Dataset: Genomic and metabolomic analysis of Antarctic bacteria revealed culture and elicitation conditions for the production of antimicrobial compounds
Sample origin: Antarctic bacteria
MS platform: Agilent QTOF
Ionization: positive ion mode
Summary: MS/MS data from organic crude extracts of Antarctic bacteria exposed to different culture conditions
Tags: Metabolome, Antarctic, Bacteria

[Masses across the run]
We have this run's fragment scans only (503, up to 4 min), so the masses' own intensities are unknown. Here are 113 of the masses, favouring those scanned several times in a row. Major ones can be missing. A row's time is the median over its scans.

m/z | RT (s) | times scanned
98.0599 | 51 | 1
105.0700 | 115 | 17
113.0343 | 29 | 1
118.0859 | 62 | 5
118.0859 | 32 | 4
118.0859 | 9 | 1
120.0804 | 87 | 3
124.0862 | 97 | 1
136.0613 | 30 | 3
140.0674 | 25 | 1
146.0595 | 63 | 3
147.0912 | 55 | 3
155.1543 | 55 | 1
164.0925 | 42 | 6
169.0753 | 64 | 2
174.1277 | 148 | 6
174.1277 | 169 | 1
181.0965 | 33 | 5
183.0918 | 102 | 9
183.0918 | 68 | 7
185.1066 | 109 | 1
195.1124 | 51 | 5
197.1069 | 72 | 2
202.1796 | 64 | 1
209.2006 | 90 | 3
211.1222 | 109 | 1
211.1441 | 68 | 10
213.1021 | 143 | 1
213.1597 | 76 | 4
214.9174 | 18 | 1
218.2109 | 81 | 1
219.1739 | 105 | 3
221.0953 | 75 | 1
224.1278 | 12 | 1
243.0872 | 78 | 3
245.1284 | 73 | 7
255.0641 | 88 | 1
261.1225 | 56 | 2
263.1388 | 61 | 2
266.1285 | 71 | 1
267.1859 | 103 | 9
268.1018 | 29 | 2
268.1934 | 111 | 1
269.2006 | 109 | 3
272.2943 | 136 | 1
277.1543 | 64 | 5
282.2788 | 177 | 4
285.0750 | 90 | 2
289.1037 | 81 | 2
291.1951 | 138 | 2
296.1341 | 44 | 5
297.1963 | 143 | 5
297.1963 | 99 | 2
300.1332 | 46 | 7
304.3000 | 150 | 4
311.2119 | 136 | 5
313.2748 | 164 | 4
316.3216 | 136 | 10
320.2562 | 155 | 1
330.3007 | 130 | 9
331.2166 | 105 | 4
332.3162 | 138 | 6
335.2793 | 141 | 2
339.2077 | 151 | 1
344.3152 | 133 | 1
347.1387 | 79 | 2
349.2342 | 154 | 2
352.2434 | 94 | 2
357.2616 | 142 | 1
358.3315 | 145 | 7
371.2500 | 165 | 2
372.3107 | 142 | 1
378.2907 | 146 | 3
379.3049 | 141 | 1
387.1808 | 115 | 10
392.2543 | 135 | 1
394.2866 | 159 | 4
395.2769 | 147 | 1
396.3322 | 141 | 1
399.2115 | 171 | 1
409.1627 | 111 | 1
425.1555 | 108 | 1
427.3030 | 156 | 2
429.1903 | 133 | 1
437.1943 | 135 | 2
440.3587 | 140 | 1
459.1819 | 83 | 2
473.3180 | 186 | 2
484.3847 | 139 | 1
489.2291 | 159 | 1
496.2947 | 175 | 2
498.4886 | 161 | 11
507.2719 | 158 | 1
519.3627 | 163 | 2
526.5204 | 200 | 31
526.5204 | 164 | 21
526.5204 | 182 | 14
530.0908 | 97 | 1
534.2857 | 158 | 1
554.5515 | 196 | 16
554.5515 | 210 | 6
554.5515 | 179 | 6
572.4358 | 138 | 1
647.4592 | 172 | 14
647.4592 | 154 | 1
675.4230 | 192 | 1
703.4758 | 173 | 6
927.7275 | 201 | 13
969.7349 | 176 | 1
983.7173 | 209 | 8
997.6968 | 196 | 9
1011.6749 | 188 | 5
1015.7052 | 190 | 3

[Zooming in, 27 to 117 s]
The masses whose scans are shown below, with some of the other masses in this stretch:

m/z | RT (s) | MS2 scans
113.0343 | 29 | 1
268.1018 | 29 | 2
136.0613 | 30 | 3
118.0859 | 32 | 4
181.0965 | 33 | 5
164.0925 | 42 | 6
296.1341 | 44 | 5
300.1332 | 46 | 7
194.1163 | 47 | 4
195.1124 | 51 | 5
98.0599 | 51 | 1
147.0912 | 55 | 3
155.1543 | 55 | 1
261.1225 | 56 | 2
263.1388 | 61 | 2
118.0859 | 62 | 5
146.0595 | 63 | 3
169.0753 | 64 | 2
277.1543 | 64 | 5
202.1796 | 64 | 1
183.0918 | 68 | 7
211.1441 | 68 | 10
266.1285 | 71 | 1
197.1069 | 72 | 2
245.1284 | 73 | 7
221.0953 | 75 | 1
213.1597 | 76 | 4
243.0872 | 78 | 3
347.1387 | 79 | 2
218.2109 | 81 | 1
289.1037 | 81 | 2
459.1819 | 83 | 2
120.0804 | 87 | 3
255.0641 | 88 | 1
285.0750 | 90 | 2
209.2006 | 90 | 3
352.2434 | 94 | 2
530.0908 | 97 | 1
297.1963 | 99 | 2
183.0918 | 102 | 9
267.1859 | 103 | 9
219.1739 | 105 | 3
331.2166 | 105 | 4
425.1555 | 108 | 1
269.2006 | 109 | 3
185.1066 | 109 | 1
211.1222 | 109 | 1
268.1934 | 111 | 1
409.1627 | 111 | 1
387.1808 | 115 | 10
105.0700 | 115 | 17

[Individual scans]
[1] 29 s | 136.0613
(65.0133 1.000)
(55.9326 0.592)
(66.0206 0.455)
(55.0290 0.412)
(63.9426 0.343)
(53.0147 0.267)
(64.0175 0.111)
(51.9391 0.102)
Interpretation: Composition C5H6N5+; not identified further. (p = 1.00).
Peaks:
53.0147: C2HN2+
55.0290: C2H3N2+
65.0133: C3HN2+

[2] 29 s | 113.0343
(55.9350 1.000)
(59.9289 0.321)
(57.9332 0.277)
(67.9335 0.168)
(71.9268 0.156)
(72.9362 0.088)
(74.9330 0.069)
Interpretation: Ion C4H5N2O2+, likely [M+H]+ of C4H4N2O2; structure open. Some main peaks are unassigned, so the spectrum may be mixed.

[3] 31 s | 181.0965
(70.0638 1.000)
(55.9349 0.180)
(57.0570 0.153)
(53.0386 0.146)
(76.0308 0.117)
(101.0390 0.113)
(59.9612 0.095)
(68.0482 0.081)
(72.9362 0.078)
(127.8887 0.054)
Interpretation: Composition C9H13N2O2+; not identified further. (p = 0.99).
Peaks:
53.0386: C4H5+
68.0482: C4H6N+
70.0638: C4H8N+
101.0390: C8H5+

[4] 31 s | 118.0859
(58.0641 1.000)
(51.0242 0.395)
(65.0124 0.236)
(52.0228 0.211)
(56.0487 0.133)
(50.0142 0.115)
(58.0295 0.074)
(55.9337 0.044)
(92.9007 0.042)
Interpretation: Composition C5H12NO2+; not identified further. (p = 0.91).
Peaks:
51.0242: C4H3+
56.0487: C3H6N+
58.0295: C2H4NO+
58.0641: C3H8N+

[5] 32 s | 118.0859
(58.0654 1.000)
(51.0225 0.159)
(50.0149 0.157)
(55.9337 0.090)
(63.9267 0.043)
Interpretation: Composition C5H12NO2+; not identified further. (p = 0.99).
Peaks:
51.0225: C4H3+
58.0654: C3H8N+

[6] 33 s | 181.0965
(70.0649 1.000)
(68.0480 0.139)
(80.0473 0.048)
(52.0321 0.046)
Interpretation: Composition C9H13N2O2+; not identified further. (p = 0.99).
Peaks:
68.0480: C4H6N+
70.0649: C4H8N+

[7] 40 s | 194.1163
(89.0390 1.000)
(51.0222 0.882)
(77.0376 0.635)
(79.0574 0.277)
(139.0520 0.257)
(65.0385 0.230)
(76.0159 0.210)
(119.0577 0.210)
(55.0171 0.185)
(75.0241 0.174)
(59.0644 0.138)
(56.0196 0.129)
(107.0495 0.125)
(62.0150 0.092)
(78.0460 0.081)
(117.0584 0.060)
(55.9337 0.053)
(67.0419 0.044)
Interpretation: Composition C11H16NO2+; not identified further. (p = 1.00).
Peaks:
51.0222: C4H3+
55.0171: C3H3O+
65.0385: C5H5+
77.0376: C6H5+
89.0390: C7H5+
107.0495: C7H7O+

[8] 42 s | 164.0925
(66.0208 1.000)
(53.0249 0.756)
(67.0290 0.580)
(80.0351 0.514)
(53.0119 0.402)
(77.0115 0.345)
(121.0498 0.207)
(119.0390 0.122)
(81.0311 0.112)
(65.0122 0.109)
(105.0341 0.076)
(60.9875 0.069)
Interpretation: Composition C7H10N5+; not identified further. (p = 1.00).
Peaks:
53.0119: C2HN2+
65.0122: C3HN2+
67.0290: C3H3N2+
121.0498: C5H5N4+

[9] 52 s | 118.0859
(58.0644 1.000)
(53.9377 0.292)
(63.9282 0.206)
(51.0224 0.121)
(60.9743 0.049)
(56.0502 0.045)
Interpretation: Composition C5H12NO2+; not identified further. (p = 1.00).
Peaks:
51.0224: C4H3+
56.0502: C3H6N+
58.0644: C3H8N+

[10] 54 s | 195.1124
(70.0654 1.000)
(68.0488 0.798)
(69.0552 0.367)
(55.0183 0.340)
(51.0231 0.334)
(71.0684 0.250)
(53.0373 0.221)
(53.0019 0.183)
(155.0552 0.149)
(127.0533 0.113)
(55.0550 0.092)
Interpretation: Composition C10H15N2O2+; not identified further. (p = 0.99).
Possible structures for C10H14N2O2 [M+H]+ (probability):
O=C1C2CCCN2C(=O)C2CCCN12 0.48
C=CCC1NC(=O)C2CCCN2C1=O 0.04
something else 0.48
Peaks:
51.0231: C4H3+
53.0019: C3HO+
53.0373: C4H5+
55.0183: C3H3O+
55.0550: C4H7+
68.0488: C4H6N+
70.0654: C4H8N+

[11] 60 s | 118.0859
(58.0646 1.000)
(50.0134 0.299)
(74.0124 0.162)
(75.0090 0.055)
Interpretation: Composition C5H12NO2+; not identified further. (p = 0.93).
Peaks:
58.0646: C3H8N+

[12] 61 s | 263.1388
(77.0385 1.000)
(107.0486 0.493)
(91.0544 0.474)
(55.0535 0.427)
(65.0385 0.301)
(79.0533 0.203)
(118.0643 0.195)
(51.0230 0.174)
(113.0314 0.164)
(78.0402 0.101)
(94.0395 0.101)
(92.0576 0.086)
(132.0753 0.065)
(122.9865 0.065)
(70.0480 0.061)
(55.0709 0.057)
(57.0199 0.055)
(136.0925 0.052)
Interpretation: Ion C14H19N2O3+, likely [M+H]+ of C14H18N2O3; structure open. (p = 0.96).
Peaks:
51.0230: C4H3+
55.0535: C4H7+
65.0385: C5H5+
77.0385: C6H5+
79.0533: C6H7+
91.0544: C7H7+
107.0486: C7H7O+
118.0643: C8H8N+

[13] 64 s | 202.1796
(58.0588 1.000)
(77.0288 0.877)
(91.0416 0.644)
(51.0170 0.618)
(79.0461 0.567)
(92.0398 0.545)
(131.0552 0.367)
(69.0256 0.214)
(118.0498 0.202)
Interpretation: Best ion formula, uncertain: C11H24NO2+. Some main peaks are unassigned, so the spectrum may be mixed.

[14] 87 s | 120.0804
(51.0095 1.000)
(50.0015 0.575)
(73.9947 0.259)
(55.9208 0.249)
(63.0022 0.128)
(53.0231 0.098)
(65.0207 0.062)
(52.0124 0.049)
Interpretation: Composition C8H10N+; not identified further. (p = 0.99).
Peaks:
50.0015: C3N+

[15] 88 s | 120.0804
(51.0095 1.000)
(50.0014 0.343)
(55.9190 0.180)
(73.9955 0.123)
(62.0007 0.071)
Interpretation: Composition C8H10N+; not identified further. (p = 0.99).
Peaks:
50.0014: C3N+
62.0007: C4N+

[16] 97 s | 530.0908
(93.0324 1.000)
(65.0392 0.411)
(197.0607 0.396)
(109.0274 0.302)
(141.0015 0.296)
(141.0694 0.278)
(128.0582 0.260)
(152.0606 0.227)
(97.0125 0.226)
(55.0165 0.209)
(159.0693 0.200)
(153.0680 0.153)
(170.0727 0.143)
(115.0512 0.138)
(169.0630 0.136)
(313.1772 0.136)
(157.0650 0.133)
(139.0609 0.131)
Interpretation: By mass alone: 65.0392 C5H5+, 55.0165 C3H3O+. Tentative formulas, best first: C16H26N3O13P2+ 0.37.

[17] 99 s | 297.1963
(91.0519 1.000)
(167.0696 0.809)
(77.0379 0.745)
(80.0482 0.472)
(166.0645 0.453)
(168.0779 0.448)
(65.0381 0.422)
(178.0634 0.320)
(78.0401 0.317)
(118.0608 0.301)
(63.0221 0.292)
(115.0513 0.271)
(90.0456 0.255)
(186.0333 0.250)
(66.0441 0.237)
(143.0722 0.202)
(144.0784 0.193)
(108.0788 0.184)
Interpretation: Best ion formula, uncertain: C19H25N2O+. This scan alone may not settle the call. Some main peaks are unassigned, so the spectrum may be mixed.

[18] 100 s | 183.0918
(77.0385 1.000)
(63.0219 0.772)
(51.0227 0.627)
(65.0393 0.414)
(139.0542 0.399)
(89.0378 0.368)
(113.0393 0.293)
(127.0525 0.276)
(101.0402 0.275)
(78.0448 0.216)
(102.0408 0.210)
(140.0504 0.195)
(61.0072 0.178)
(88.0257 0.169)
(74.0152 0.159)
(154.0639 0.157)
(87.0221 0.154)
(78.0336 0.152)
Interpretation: Ion C12H11N2+, likely [M+H]+ of C12H10N2; structure open. (p = 0.96).
Possible structures for C12H10N2 [M+H]+ (probability):
5,10-dihydrophenazine, c1ccc2c(c1)Nc1ccccc1N2 0.07
9H-carbazol-3-amine, Nc1ccc2[nH]c3ccccc3c2c1 0.05
something else 0.88
Peaks:
51.0227: C4H3+
63.0219: C5H3+
65.0393: C5H5+
77.0385: C6H5+
78.0336: C5H4N+
89.0378: C7H5+
113.0393: C9H5+
127.0525: C10H7+
139.0542: C11H7+
140.0504: C10H6N+
154.0639: C11H8N+

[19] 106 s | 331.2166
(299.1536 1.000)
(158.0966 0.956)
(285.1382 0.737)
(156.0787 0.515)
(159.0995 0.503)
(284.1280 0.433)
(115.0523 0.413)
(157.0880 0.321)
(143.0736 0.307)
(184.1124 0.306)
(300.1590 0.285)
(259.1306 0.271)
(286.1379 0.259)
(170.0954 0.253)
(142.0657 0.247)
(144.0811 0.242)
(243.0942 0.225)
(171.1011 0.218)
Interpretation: Best ion formula, uncertain: C23H27N2+. Some main peaks are unassigned, so the spectrum may be mixed.

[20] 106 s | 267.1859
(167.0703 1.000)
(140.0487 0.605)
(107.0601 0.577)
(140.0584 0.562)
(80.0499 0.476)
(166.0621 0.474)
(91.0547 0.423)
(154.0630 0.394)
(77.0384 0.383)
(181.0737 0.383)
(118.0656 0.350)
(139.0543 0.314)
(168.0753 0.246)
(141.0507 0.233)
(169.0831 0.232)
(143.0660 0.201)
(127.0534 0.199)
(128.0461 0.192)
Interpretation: Composition C18H23N2+; not identified further. This scan alone may not settle the call. (p = 0.96).
Peaks:
77.0384: C6H5+
80.0499: C5H6N+
91.0547: C7H7+
107.0601: C6H7N2+
118.0656: C8H8N+
127.0534: C10H7+
139.0543: C11H7+
140.0487: C10H6N+
154.0630: C11H8N+
181.0737: C12H9N2+

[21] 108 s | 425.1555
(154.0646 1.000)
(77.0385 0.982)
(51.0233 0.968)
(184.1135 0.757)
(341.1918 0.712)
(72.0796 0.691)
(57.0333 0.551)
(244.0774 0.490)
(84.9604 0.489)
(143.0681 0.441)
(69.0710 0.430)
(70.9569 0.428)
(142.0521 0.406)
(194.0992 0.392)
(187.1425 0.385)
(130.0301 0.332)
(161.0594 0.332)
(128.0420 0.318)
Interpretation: By mass alone: 77.0385 C6H5+, 72.0796 C4H10N+, 69.0710 C5H9+, 57.0333 C3H5O+, 51.0233 C4H3+.

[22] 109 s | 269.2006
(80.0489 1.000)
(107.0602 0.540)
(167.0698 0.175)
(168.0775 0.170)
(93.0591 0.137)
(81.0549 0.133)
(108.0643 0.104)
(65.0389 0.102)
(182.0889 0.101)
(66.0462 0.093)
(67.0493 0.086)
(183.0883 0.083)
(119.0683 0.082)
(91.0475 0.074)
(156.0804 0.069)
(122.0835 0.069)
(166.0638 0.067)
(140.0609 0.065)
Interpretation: Likely 6PPD, CC(C)CC(C)Nc1ccc(Nc2ccccc2)cc1 (C18H24N2, [M+H]+). (p = 0.86).
Possible structures for C18H24N2 [M+H]+ (probability):
6PPD, CC(C)CC(C)Nc1ccc(Nc2ccccc2)cc1 0.86
4-N-hexan-2-yl-1-N-phenylbenzene-1,4-diamine, CCCCC(C)Nc1ccc(Nc2ccccc2)cc1 0.04
something else 0.10
Peaks:
65.0389: C5H5+
80.0489: C5H6N+
107.0602: C6H7N2+
156.0804: C11H10N+

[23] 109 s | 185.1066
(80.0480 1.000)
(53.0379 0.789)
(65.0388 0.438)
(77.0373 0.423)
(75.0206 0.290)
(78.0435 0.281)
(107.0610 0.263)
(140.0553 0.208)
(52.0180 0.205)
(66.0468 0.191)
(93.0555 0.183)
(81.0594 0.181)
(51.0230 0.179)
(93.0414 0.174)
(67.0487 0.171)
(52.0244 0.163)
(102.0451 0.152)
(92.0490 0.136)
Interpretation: [M+H]+ of C12H12N2; a weak lead is N-Phenyl-1,4-benzenediamine, Nc1ccc(Nc2ccccc2)cc1 or something close to it. (p = 0.59).
Possible structures for C12H12N2 [M+H]+ (probability):
N-Phenyl-1,4-benzenediamine, Nc1ccc(Nc2ccccc2)cc1 0.45
something else 0.55
Peaks:
51.0230: C4H3+
52.0180: C3H2N+
53.0379: C4H5+
65.0388: C5H5+
77.0373: C6H5+
80.0480: C5H6N+
92.0490: C6H6N+
107.0610: C6H7N2+

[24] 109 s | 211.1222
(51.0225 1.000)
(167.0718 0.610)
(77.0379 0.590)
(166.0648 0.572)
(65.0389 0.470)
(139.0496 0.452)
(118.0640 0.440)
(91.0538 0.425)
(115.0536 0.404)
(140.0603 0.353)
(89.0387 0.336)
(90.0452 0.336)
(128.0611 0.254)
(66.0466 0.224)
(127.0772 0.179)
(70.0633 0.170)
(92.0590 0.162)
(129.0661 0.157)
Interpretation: Ion C14H15N2+, likely [M+H]+ of C14H14N2; structure open. (p = 0.85).
Possible structures for C14H14N2 [M+H]+ (probability):
N,N-diphenylaziridin-1-amine, c1ccc(N(c2ccccc2)N2CC2)cc1 0.07
2-ethenyl-1,1-diphenylhydrazine, C=CNN(c1ccccc1)c1ccccc1 0.05
something else 0.88
Peaks:
51.0225: C4H3+
65.0389: C5H5+
70.0633: C4H8N+
77.0379: C6H5+
89.0387: C7H5+
91.0538: C7H7+
115.0536: C9H7+
118.0640: C8H8N+
166.0648: C12H8N+

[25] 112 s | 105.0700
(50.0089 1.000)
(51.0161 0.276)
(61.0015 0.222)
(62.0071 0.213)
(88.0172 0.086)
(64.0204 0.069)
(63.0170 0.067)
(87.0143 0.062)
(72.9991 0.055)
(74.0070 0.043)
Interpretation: Composition C8H9+; not identified further. Some main peaks are unassigned, so the spectrum may be mixed.

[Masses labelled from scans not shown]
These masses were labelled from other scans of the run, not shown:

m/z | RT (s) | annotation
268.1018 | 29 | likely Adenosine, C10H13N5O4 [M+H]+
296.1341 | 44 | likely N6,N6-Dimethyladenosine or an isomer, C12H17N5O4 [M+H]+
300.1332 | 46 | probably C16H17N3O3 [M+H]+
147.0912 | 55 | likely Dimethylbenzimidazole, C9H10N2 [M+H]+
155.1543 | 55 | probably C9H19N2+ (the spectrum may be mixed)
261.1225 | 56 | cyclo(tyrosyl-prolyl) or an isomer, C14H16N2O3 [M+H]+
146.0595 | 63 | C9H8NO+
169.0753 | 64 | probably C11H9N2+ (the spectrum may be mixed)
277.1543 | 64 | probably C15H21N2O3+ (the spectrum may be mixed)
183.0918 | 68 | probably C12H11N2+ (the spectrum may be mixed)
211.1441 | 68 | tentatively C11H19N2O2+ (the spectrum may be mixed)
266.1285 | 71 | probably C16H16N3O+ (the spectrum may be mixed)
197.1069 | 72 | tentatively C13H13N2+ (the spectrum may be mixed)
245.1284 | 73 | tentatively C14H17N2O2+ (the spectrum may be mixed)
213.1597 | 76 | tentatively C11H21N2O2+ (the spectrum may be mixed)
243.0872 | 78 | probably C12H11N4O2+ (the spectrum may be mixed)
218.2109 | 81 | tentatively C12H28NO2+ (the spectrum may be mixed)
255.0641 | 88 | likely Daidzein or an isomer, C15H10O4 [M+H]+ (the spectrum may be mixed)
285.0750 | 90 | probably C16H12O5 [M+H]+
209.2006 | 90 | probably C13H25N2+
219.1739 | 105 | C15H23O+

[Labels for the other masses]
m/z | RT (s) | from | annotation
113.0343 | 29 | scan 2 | probably C4H4N2O2 [M+H]+ (the spectrum may be mixed)
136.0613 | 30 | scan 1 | C5H6N5+
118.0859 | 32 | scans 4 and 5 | C5H12NO2+
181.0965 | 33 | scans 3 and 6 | C9H13N2O2+
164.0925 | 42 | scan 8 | C7H10N5+
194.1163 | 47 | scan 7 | C11H16NO2+
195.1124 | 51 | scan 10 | C10H15N2O2+
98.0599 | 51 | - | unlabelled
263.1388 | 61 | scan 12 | probably C14H18N2O3 [M+H]+
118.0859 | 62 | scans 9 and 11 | C5H12NO2+
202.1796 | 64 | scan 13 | tentatively C11H24NO2+ (the spectrum may be mixed)
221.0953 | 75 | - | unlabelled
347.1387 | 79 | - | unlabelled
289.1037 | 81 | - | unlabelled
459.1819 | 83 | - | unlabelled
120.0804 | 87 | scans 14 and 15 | C8H10N+
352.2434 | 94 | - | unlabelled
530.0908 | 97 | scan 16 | unlabelled
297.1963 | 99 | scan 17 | tentatively C19H25N2O+ (the spectrum may be mixed)
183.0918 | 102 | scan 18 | probably C12H10N2 [M+H]+
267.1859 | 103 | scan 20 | probably C18H23N2+
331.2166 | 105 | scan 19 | tentatively C23H27N2+ (the spectrum may be mixed)
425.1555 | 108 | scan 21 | unlabelled
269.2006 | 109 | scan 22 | likely 6PPD, C18H24N2 [M+H]+, usually a lab contaminant
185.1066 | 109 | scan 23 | tentatively N-Phenyl-1,4-benzenediamine or an isomer, C12H12N2 [M+H]+, usually a lab contaminant
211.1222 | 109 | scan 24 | probably C14H14N2 [M+H]+
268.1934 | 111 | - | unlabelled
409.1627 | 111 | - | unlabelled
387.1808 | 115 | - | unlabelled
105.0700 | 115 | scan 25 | probably C8H9+ (the spectrum may be mixed)